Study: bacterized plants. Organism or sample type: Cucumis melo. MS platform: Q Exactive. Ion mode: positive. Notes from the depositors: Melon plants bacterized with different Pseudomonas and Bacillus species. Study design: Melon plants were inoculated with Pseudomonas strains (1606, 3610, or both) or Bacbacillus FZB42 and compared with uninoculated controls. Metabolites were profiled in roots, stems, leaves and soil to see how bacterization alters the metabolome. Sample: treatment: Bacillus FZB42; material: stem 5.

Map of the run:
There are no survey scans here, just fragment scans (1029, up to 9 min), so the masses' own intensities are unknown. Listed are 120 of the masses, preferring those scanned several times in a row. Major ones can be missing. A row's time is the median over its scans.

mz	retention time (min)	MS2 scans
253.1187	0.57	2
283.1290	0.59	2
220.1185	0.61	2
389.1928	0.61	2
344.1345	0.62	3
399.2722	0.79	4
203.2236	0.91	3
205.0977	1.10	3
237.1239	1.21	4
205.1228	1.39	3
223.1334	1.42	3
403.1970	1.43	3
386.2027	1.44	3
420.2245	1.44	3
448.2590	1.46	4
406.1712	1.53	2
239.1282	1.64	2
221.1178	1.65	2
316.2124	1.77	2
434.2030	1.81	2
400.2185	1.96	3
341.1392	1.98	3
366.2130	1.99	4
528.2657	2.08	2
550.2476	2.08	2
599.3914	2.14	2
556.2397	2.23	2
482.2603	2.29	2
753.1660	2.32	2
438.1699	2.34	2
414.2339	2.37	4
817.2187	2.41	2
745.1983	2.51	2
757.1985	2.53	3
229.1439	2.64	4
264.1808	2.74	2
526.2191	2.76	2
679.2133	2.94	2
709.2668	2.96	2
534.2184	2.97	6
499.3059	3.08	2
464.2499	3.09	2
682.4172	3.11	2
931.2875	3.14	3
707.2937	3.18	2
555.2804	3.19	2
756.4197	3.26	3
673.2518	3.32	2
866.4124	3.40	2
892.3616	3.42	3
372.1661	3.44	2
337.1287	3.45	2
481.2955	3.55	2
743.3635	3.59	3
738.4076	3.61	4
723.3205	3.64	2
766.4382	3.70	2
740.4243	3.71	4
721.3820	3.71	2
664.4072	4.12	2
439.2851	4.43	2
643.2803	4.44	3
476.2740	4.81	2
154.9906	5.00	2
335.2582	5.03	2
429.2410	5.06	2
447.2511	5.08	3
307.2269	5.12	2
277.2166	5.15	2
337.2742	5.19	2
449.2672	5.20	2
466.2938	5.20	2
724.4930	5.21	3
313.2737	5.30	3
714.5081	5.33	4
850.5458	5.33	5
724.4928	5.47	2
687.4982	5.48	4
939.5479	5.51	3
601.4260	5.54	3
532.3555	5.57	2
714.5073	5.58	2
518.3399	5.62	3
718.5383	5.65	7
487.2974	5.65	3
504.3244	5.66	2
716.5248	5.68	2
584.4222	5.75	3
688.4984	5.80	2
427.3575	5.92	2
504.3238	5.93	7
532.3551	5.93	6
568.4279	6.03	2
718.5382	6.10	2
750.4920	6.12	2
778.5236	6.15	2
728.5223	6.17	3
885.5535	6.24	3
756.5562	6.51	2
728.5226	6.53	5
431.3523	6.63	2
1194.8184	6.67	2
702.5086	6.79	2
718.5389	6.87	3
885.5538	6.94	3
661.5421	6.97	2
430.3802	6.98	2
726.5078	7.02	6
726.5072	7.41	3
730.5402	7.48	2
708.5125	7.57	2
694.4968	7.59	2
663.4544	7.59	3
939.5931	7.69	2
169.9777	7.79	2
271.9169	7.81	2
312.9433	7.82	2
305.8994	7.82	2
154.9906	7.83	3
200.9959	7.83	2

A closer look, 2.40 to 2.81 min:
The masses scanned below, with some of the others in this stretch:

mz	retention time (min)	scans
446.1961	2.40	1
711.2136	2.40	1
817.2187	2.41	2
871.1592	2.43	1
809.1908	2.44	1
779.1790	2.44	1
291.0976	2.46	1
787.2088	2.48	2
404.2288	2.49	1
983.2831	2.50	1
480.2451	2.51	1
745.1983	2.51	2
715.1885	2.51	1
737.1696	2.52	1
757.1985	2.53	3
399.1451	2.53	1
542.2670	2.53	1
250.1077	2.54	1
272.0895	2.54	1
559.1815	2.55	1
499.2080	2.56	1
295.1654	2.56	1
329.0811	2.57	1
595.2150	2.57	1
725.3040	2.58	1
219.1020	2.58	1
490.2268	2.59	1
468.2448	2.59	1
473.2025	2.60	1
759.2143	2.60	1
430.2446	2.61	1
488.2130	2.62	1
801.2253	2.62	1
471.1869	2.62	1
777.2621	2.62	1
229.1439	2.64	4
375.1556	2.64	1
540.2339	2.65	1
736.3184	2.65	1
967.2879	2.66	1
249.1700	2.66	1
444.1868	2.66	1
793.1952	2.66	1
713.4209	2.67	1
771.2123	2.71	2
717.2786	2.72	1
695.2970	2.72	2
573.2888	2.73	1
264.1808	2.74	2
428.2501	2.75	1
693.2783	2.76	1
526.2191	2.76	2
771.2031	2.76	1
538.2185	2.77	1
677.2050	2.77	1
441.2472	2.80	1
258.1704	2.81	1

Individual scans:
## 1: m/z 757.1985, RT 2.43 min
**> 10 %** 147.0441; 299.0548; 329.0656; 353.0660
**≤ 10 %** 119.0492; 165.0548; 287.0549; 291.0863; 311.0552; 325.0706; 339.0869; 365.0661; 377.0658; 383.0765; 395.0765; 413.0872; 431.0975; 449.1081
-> [M+H]+ of C36H36O18: Isoorientin 2''-[p-coumaroyl-(->6)-glucoside], O=C(C=Cc1ccc(O)cc1)OCC1OC(OC2C(c3c(O)cc4oc(-c5ccc(O)c(O)c5)cc(=O)c4c3O)OC(CO)C(O)C2O)C(O)C(O)C1O, or an isomer much like it. Class: Flavonoids.
Structure candidates for C36H36O18 [M+H]+, most likely first:
  0.10 Isoorientin 2''-[p-coumaroyl-(->6)-glucoside], O=C(C=Cc1ccc(O)cc1)OCC1OC(OC2C(c3c(O)cc4oc(-c5ccc(O)c(O)c5)cc(=O)c4c3O)OC(CO)C(O)C2O)C(O)C(O)C1O
  0.07 O=C(C=Cc1ccc(O)cc1)OCC1OC(Oc2cc3oc(-c4ccc(O)c(O)c4)cc(=O)c3c(O)c2C2OC(CO)C(O)C(O)C2O)C(O)C(O)C1O (in silico)
  0.83 something else
Assigned peaks:
  119.0492 C8H7O+
  147.0441 C9H7O2+
  291.0863 C15H15O6+
  299.0548 C16H11O6+
  325.0706 C18H13O6+
  329.0656 C17H13O7+
  353.0660 C19H13O7+
  383.0765 C20H15O8+
  395.0765 C21H15O8+
  413.0872 C21H17O9+
  431.0975 C21H19O10+
  449.1081 C21H21O11+

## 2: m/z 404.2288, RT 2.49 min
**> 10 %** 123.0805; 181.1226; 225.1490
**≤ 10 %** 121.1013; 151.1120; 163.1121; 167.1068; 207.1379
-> Likely formula C19H30O8 ([M+NH4]+, ion C19H34NO8+).
Structure candidates for C19H30O8 [M+NH4]+, most likely first:
  0.07 CC1=CC(=O)CC(C)(C)C1C1OC1C(C)OC1OC(CO)C(O)C(O)C1O (in silico)
  0.06 CC(=O)CCC1=C(C)C(=O)C(OC2OC(CO)C(O)C(O)C2O)CC1(C)C
  0.87 something else
Assigned peaks:
  123.0805 C8H11O+
  151.1120 C10H15O+
  181.1226 C11H17O2+
  207.1379 C13H19O2+
  225.1490 C13H21O3+

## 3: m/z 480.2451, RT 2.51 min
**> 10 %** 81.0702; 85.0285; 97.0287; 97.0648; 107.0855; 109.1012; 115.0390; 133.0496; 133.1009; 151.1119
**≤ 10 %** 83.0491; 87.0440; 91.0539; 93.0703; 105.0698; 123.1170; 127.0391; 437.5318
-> Likely formula C21H34O11 ([M+NH4]+, ion C21H38NO11+).
Assigned peaks:
  81.0702 C6H9+
  85.0285 C4H5O2+
  87.0440 C4H7O2+
  93.0703 C7H9+
  97.0287 C5H5O2+
  97.0648 C6H9O+
  107.0855 C8H11+
  109.1012 C8H13+
  115.0390 C5H7O3+
  123.1170 C9H15+
  127.0391 C6H7O3+
  133.0496 C5H9O4+
  133.1009 C10H13+
  151.1119 C10H15O+

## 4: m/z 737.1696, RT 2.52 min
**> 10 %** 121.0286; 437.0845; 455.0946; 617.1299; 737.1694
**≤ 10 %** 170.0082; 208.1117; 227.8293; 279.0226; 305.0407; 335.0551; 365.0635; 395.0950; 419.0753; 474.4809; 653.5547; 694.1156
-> Likely formula C34H34O17 ([M+Na]+, ion C34H34NaO17+). Class: Flavonoids.
Structure candidates for C34H34O17 [M+Na]+, most likely first:
  0.08 O=C(OCC1OC(OC2C(c3c(O)cc(O)c4c(=O)cc(-c5ccc(O)cc5)oc34)OC(CO)C(O)C2O)C(O)C(O)C1O)c1ccc(O)cc1 (in silico)
  0.06 O=C(OCC1OC(OC2C(c3c(O)cc4oc(-c5ccc(O)cc5)cc(=O)c4c3O)OC(CO)C(O)C2O)C(O)C(O)C1O)c1ccc(O)cc1 (in silico)
  0.86 something else
Assigned peaks:
  121.0286 C7H5O2+
  335.0551 C19H11O6+
  365.0635 C18H14NaO7+
  395.0950 C16H20NaO10+
  437.0845 C21H18NaO9+
  455.0946 C21H20NaO10+
  617.1299 C32H25O13+
  737.1694 precursor

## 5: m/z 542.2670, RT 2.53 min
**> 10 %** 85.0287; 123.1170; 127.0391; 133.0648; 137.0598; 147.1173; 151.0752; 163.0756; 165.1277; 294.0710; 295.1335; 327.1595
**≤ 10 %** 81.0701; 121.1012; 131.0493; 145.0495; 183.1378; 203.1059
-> Low-mass fragments fit 165.1277 C11H17O+, 147.1173 C11H15+, 127.0391 C6H7O3+, 123.1170 C9H15+, 85.0287 C4H5O2+, 81.0701 C6H9+.

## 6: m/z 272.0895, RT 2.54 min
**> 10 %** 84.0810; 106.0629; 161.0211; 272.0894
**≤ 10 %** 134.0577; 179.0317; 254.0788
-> Likely formula C13H15NO4 ([M+Na]+, ion C13H15NNaO4+).
Structure candidates for C13H15NO4 [M+Na]+, most likely first:
  0.17 1-(3-hydroxybenzoyl)piperidine-2-carboxylic acid, O=C(O)C1CCCCN1C(=O)c1cccc(O)c1
  0.83 something else
Assigned peaks:
  84.0810 C5H10N+
  106.0629 C5H9NNa+
  161.0211 C7H6NaO3+
  254.0788 C13H13NNaO3+
  272.0894 precursor

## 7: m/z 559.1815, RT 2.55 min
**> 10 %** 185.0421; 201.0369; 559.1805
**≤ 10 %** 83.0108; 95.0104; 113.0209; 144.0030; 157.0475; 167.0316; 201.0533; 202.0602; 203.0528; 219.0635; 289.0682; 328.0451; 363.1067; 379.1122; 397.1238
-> Ion formula probably C26H32NaO12+. A better scan would help confirm this.
Assigned peaks:
  83.0108 C2H4NaO2+
  95.0104 C3H4NaO2+
  113.0209 C3H6NaO3+
  157.0475 C5H10NaO4+
  167.0316 C6H8NaO4+
  185.0421 C6H10NaO5+
  201.0369 C6H10NaO6+
  201.0533 C10H10NaO3+
  202.0602 C10H11NaO3+•
  219.0635 C10H12NaO4+
  289.0682 C13H14NaO6+
  559.1805 precursor

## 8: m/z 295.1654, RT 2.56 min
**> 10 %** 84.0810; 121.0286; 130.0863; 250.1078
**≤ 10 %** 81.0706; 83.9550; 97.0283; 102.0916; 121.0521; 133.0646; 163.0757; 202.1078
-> C15H23N2O4+ fits the precursor's mass; [M+H]+ of C15H22N2O4. Structure not assigned.
Assigned peaks:
  84.0810 C5H10N+
  121.0286 C7H5O2+
  130.0863 C6H12NO2+
  250.1078 C13H16NO4+

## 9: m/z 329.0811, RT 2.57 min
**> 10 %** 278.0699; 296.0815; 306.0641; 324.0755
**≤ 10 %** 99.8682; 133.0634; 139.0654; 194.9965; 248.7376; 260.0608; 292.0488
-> Likely metal adduct ion.

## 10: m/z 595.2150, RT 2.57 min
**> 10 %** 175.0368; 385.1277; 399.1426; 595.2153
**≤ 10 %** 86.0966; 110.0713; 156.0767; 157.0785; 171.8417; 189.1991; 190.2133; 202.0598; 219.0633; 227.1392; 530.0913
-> Low-mass fragments fit 156.0767 C6H10N3O2+, 110.0713 C5H8N3+, 86.0966 C5H12N+.

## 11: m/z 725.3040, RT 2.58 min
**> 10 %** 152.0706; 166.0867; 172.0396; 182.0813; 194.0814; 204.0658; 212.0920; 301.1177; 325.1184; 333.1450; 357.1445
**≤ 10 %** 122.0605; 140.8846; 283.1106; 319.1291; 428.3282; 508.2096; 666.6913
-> Candidate ion formulas, none certain: C36H45N4O12+ 0.09. Low-mass fragments fit 166.0867 C9H12NO2+, 152.0706 C8H10NO2+.

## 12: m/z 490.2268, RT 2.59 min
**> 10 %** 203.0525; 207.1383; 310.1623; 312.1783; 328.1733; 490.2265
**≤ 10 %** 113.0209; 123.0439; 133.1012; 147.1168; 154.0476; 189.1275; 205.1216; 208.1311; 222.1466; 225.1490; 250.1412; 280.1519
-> Likely formula C20H37NO11 ([M+Na]+, ion C20H37NNaO11+). Class: Organooxygen compounds.
Assigned peaks:
  189.1275 C13H17O+
  203.0525 C6H12NaO6+
  207.1383 C13H19O2+
  208.1311 C10H19NNaO2+
  222.1466 C11H21NNaO2+
  225.1490 C13H21O3+
  310.1623 C14H25NNaO5+
  312.1783 C14H27NNaO5+
  328.1733 C14H27NNaO6+
  490.2265 precursor

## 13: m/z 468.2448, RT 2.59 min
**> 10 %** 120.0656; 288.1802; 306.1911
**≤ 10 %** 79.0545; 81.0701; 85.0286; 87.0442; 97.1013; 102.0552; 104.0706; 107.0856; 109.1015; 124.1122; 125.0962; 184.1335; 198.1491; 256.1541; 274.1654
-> Elutes with scan 12, and the two masses fit one molecule, C20H37NO11, as [M+Na]+ there and [M+H]+ here. So this ion is probably C20H38NO11+.
Assigned peaks:
  97.1013 C7H13+
  120.0656 C4H10NO3+
  124.1122 C8H14N+
  198.1491 C11H20NO2+
  274.1654 C13H24NO5+
  288.1802 C14H26NO5+
  306.1911 C14H28NO6+

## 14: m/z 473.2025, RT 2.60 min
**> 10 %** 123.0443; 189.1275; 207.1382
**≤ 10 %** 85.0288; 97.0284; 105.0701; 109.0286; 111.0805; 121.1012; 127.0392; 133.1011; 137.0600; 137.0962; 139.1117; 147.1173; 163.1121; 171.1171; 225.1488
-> Composition C22H33O11+; not identified further.
Assigned peaks:
  121.1012 C9H13+
  123.0443 C7H7O2+
  133.1011 C10H13+
  137.0600 C8H9O2+
  137.0962 C9H13O+
  139.1117 C9H15O+
  147.1173 C11H15+
  171.1171 C13H15+
  189.1275 C13H17O+
  207.1382 C13H19O2+
  225.1488 C13H21O3+

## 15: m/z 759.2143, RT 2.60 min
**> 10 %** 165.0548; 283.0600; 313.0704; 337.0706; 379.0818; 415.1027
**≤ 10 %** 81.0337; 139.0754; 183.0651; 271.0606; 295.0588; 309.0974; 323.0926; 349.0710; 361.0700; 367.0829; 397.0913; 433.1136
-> Likely formula C36H38O18 ([M+H]+, ion C36H39O18+). Class: Tannins.
Assigned peaks:
  165.0548 C9H9O3+
  183.0651 C9H11O4+
  283.0600 C16H11O5+
  313.0704 C17H13O6+
  337.0706 C19H13O6+
  361.0700 C21H13O6+
  367.0829 C20H15O7+
  379.0818 C21H15O7+
  397.0913 C21H17O8+
  415.1027 C21H19O9+
  433.1136 C21H21O10+

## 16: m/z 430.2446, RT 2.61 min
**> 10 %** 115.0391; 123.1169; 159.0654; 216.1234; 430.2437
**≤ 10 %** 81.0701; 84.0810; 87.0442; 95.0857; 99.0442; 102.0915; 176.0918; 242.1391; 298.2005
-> Likely COC(=O)CCC(=O)OCCN1C(C)(C)CC(OC(=O)CCC(=O)OC)CC1(C)C (C21H35NO8, [M+H]+). Class: Carboxylic acids and derivatives.
Structure candidates for C21H35NO8 [M+H]+, most likely first:
  0.78 COC(=O)CCC(=O)OCCN1C(C)(C)CC(OC(=O)CCC(=O)OC)CC1(C)C
  0.22 something else
Assigned peaks:
  81.0701 C6H9+
  84.0810 C5H10N+ tetrahydropyridinium (piperidine type)
  99.0442 C5H7O2+
  102.0915 C5H12NO+
  115.0391 C5H7O3+ (*C(=O)CCC(=O)OC)
  123.1169 C9H15+
  159.0654 C7H11O4+ (*CCOC(=O)CCC(=O)OC)
  176.0918 C7H14NO4+
  216.1234 C10H18NO4+
  242.1391 C12H20NO4+
  430.2437 precursor

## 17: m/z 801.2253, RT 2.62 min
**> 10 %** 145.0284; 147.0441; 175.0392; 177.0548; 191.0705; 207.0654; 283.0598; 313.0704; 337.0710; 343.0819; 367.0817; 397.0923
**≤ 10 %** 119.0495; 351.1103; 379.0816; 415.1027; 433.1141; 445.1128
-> [M+H]+ of C38H40O19; a weak lead is 6'''-O-Sinapoylsaponarin, COc1cc(C=CC(=O)OCC2OC(Oc3cc4oc(-c5ccc(O)cc5)cc(=O)c4c(O)c3C3OC(CO)C(O)C(O)C3O)C(O)C(O)C2O)cc(OC)c1O or something close to it.
Structure candidates for C38H40O19 [M+H]+, most likely first:
  0.15 6'''-O-Sinapoylsaponarin, COc1cc(C=CC(=O)OCC2OC(Oc3cc4oc(-c5ccc(O)cc5)cc(=O)c4c(O)c3C3OC(CO)C(O)C(O)C3O)C(O)C(O)C2O)cc(OC)c1O
  0.09 2''-O-(6-sinapoylglucosyl)isovitexin, COc1cc(C=CC(=O)OCC2OC(OC3C(c4c(O)cc5oc(-c6ccc(O)cc6)cc(=O)c5c4O)OC(CO)C(O)C3O)C(O)C(O)C2O)cc(OC)c1O
  0.76 something else
Assigned peaks:
  119.0495 C8H7O+
  145.0284 C9H5O2+
  147.0441 C9H7O2+
  175.0392 C10H7O3+
  177.0548 C10H9O3+
  191.0705 C11H11O3+
  207.0654 C11H11O4+
  283.0598 C16H11O5+
  313.0704 C17H13O6+
  337.0710 C19H13O6+
  343.0819 C18H15O7+
  367.0817 C20H15O7+
  379.0816 C21H15O7+
  397.0923 C21H17O8+
  415.1027 C21H19O9+
  433.1141 C21H21O10+
  445.1128 C22H21O10+

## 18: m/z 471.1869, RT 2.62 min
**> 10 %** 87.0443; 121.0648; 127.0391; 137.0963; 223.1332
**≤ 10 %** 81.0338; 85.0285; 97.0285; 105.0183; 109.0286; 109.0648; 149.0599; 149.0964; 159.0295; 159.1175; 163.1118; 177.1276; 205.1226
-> Ion formula probably C22H31O11+.
Assigned peaks:
  81.0338 C5H5O+
  85.0285 C4H5O2+
  87.0443 C4H7O2+
  97.0285 C5H5O2+
  109.0286 C6H5O2+
  109.0648 C7H9O+
  121.0648 C8H9O+
  127.0391 C6H7O3+
  137.0963 C9H13O+
  149.0599 C9H9O2+
  223.1332 C13H19O3+

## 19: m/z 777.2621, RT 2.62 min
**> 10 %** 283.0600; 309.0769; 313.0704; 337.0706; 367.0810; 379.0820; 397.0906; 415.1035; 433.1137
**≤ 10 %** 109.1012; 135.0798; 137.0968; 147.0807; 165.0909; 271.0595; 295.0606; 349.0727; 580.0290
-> Low-mass fragments fit 137.0968 C9H13O+, 109.1012 C8H13+.

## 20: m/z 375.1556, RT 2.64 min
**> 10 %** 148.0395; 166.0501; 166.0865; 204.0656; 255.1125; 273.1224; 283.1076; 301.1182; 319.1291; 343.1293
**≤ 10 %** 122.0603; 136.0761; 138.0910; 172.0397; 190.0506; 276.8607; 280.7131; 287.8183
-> Likely formula C19H22N2O6 ([M+H]+, ion C19H23N2O6+).
Assigned peaks:
  136.0761 C8H10NO+
  138.0910 C8H12NO+
  148.0395 C8H6NO2+
  166.0501 C8H8NO3+
  166.0865 C9H12NO2+
  172.0397 C10H6NO2+
  204.0656 C11H10NO3+
  255.1125 C15H15N2O2+
  283.1076 C16H15N2O3+
  301.1182 C16H17N2O4+
  319.1291 C16H19N2O5+
  343.1293 C18H19N2O5+

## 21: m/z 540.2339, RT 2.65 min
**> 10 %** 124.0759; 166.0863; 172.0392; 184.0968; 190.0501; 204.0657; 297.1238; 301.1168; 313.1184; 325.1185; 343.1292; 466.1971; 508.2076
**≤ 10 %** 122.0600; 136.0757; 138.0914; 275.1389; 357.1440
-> Ion formula probably C28H34N3O8+.
Assigned peaks:
  124.0759 C7H10NO+
  136.0757 C8H10NO+
  138.0914 C8H12NO+
  166.0863 C9H12NO2+
  172.0392 C10H6NO2+
  184.0968 C9H14NO3+
  190.0501 C10H8NO3+
  204.0657 C11H10NO3+
  297.1238 C17H17N2O3+
  301.1168 C13H19NO7+•
  313.1184 C17H17N2O4+
  325.1185 C18H17N2O4+
  343.1292 C18H19N2O5+
  357.1440 C19H21N2O5+
  466.1971 C25H28N3O6+
  508.2076 C27H30N3O7+

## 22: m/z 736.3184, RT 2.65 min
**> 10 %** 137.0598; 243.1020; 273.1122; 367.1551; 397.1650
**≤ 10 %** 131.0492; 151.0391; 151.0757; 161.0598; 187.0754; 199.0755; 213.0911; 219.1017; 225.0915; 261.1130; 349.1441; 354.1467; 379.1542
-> Candidate ion formulas, none certain: C36H50NO15+ 0.60. Top candidate: [M+NH4]+ of C36H46O15. Assuming C36H50NO15+: assigned ions: 397.1650 C23H25O6+, 379.1542 C23H23O5+, 367.1551 C22H23O5+, 349.1441 C22H21O4+, 273.1122 C16H17O4+, 243.1020 C15H15O3+, 219.1017 C13H15O3+, 213.0911 C14H13O2+, 161.0598 C10H9O2+, 151.0757 C9H11O2+, 137.0598 C8H9O2+.

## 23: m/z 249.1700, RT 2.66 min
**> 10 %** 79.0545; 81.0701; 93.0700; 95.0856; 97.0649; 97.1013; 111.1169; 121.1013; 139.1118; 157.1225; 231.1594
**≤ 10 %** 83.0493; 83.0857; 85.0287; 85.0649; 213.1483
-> Likely formula C12H24O5 ([M+H]+, ion C12H25O5+). Class: Fatty Acyls.
Assigned peaks:
  79.0545 C6H7+
  81.0701 C6H9+
  83.0493 C5H7O+
  93.0700 C7H9+
  95.0856 C7H11+
  97.0649 C6H9O+
  97.1013 C7H13+
  111.1169 C8H15+
  121.1013 C9H13+
  139.1118 C9H15O+
  157.1225 C9H17O2+
  231.1594 C12H23O4+

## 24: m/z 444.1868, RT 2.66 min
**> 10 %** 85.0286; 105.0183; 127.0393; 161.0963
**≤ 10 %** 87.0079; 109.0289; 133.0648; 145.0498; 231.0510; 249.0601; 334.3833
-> Likely formula C20H26O10 ([M+NH4]+, ion C20H30NO10+).
Assigned peaks:
  85.0286 C4H5O2+
  105.0183 C3H5O4+
  127.0393 C6H7O3+
  133.0648 C9H9O+
  161.0963 C11H13O+

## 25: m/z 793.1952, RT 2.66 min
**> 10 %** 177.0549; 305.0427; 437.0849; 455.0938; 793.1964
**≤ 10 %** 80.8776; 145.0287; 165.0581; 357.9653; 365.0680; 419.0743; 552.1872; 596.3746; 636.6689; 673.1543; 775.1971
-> Likely formula C37H38O18 ([M+Na]+, ion C37H38NaO18+). Class: Flavonoids.
Structure candidates for C37H38O18 [M+Na]+, most likely first:
  0.27 2''-O-(6-feruloylglucosyl)isovitexin, COc1cc(C=CC(=O)OCC2OC(OC3C(c4c(O)cc5oc(-c6ccc(O)cc6)cc(=O)c5c4O)OC(CO)C(O)C3O)C(O)C(O)C2O)ccc1O
  0.12 6'''-Feruloylsaponarin, COc1cc(C=CC(=O)OCC2OC(Oc3cc4oc(-c5ccc(O)cc5)cc(=O)c4c(O)c3C3OC(CO)C(O)C(O)C3O)C(O)C(O)C2O)ccc1O
  0.61 something else
Assigned peaks:
  145.0287 C9H5O2+
  177.0549 C10H9O3+
  305.0427 C16H10NaO5+
  419.0743 C21H16NaO8+
  437.0849 C21H18NaO9+
  455.0938 C21H20NaO10+
  793.1964 precursor

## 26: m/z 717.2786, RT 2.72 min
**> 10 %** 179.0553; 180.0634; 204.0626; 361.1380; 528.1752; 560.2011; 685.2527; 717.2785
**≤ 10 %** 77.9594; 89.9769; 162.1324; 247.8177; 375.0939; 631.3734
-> Likely formula C35H42N4O11 ([M+Na]+, ion C35H42N4NaO11+).
Structure candidates for C35H42N4O11 [M+Na]+, most likely first:
  0.06 COC(=O)C1C(=O)c2c([nH]c(Cc3[nH]c(C=O)c(C)c3CCO)c2C)C1c1[nH]c(CC2NC(=O)C(C(O)CO)=C2C)c(C)c1CC(O)C(=O)O (in silico)
  0.04 COC(=O)C1C(=O)c2c([nH]c(Cc3[nH]c(C=O)c(C)c3CCO)c2C)C1c1[nH]c(C(O)C2NC(=O)C(C(O)CO)=C2C)c(C)c1CCC(=O)O (in silico)
  0.90 something else
Assigned peaks:
  179.0553 C6H11O6+
  180.0634 C7H11NNaO3+
  361.1380 C16H22N2NaO6+
  560.2011 C28H31N3NaO8+
  717.2785 precursor

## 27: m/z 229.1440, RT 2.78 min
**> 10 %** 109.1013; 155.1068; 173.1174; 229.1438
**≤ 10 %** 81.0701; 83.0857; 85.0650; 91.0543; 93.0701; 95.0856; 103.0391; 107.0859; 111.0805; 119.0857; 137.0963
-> Composition C12H21O4+; not identified further.
Assigned peaks:
  81.0701 C6H9+
  83.0857 C6H11+
  91.0543 C7H7+
  95.0856 C7H11+
  103.0391 C4H7O3+
  109.1013 C8H13+
  111.0805 C7H11O+
  119.0857 C9H11+
  137.0963 C9H13O+
  155.1068 C9H15O2+
  173.1174 C9H17O3+
  229.1438 precursor

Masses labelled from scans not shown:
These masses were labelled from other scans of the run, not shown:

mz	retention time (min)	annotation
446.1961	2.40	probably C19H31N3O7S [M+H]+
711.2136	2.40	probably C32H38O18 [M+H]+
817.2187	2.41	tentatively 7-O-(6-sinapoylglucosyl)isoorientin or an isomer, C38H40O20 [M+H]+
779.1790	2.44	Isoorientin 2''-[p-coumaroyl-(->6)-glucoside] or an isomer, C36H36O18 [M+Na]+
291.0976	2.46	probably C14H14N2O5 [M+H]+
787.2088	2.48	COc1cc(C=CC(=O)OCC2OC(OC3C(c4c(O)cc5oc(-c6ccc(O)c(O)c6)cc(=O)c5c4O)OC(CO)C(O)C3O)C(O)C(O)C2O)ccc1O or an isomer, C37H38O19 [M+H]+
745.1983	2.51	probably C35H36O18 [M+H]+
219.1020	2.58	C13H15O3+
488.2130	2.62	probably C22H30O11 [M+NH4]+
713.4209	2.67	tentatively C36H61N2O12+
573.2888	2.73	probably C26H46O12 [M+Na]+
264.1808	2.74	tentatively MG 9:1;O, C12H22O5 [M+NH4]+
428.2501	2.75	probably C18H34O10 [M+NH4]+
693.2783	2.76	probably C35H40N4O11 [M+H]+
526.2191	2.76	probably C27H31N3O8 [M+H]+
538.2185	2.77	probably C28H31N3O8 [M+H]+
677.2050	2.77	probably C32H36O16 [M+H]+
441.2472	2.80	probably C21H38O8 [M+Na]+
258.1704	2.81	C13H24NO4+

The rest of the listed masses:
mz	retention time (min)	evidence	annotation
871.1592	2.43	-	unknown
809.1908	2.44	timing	probably [M+Na]+ of the molecule that gives 787.2088 (C37H38O19)
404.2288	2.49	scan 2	probably C19H30O8 [M+NH4]+
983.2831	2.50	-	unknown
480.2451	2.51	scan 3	probably C21H34O11 [M+NH4]+
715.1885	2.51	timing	probably [M+H]+ of the molecule that gives 737.1696 (C34H34O17)
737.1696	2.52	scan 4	probably C34H34O17 [M+Na]+
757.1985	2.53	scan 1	Isoorientin 2''-[p-coumaroyl-(->6)-glucoside] or an isomer, C36H36O18 [M+H]+
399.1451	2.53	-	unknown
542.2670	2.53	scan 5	unknown
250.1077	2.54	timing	probably [M+H]+ of the molecule that gives 272.0895 (C13H15NO4)
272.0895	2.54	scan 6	probably C13H15NO4 [M+Na]+
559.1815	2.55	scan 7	tentatively C26H32NaO12+
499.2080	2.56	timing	probably [2M+H]+ of the molecule that gives 272.0895 (C13H15NO4)
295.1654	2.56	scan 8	probably C15H22N2O4 [M+H]+
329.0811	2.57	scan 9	probably a metal adduct ion
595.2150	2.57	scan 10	unknown
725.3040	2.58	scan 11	unknown
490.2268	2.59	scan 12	probably C20H37NO11 [M+Na]+
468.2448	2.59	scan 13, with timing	probably [M+H]+ of the molecule that gives 490.2268 (C20H37NO11)
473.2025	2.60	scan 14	C22H33O11+
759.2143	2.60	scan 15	probably C36H38O18 [M+H]+
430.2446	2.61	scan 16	likely COC(=O)CCC(=O)OCCN1C(C)(C)CC(OC(=O)CCC(=O)OC)CC1(C)C, C21H35NO8 [M+H]+, usually a lab contaminant
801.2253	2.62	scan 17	tentatively 6'''-O-Sinapoylsaponarin or an isomer, C38H40O19 [M+H]+
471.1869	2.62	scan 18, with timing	probably [M+H]+ of the molecule that gives 488.2130 (C22H30O11)
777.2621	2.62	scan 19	unknown
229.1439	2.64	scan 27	C12H21O4+
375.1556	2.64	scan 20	probably C19H22N2O6 [M+H]+
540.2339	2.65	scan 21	tentatively C28H34N3O8+
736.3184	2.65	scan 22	unknown
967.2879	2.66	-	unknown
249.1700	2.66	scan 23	probably C12H24O5 [M+H]+
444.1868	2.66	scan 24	probably C20H26O10 [M+NH4]+
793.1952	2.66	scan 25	probably C37H38O18 [M+Na]+
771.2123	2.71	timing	probably [M+H]+ of the molecule that gives 793.1952 (C37H38O18)
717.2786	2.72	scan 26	probably C35H42N4O11 [M+Na]+
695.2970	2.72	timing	probably [M+H]+ of the molecule that gives 717.2786 (C35H42N4O11)
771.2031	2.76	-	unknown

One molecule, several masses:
- At 2.48 min, 2 masses probably come from one molecule, COc1cc(C=CC(=O)OCC2OC(OC3C(c4c(O)cc5oc(-c6ccc(O)c(O)c6)cc(=O)c5c4O)OC(CO)C(O)C3O)C(O)C(O)C2O)ccc1O or an isomer (C37H38O19): 787.2088 [M+H]+ and 809.1908 [M+Na]+.
- At 2.52 min, 2 masses probably come from one molecule, C34H34O17: 737.1696 [M+Na]+ and 715.1885 [M+H]+.
- At 2.54 min, 3 masses probably come from one molecule, C13H15NO4: 272.0895 [M+Na]+, 250.1077 [M+H]+ and 499.2080 [2M+H]+.
- At 2.59 min, 2 masses probably come from one molecule, C20H37NO11: 490.2268 [M+Na]+ and 468.2448 [M+H]+.
- At 2.62 min, 2 masses probably come from one molecule, C22H30O11: 488.2130 [M+NH4]+ and 471.1869 [M+H]+.
- At 2.66 min, 2 masses probably come from one molecule, C37H38O18: 793.1952 [M+Na]+ and 771.2123 [M+H]+.
- At 2.72 min, 2 masses probably come from one molecule, C35H42N4O11: 717.2786 [M+Na]+ and 695.2970 [M+H]+.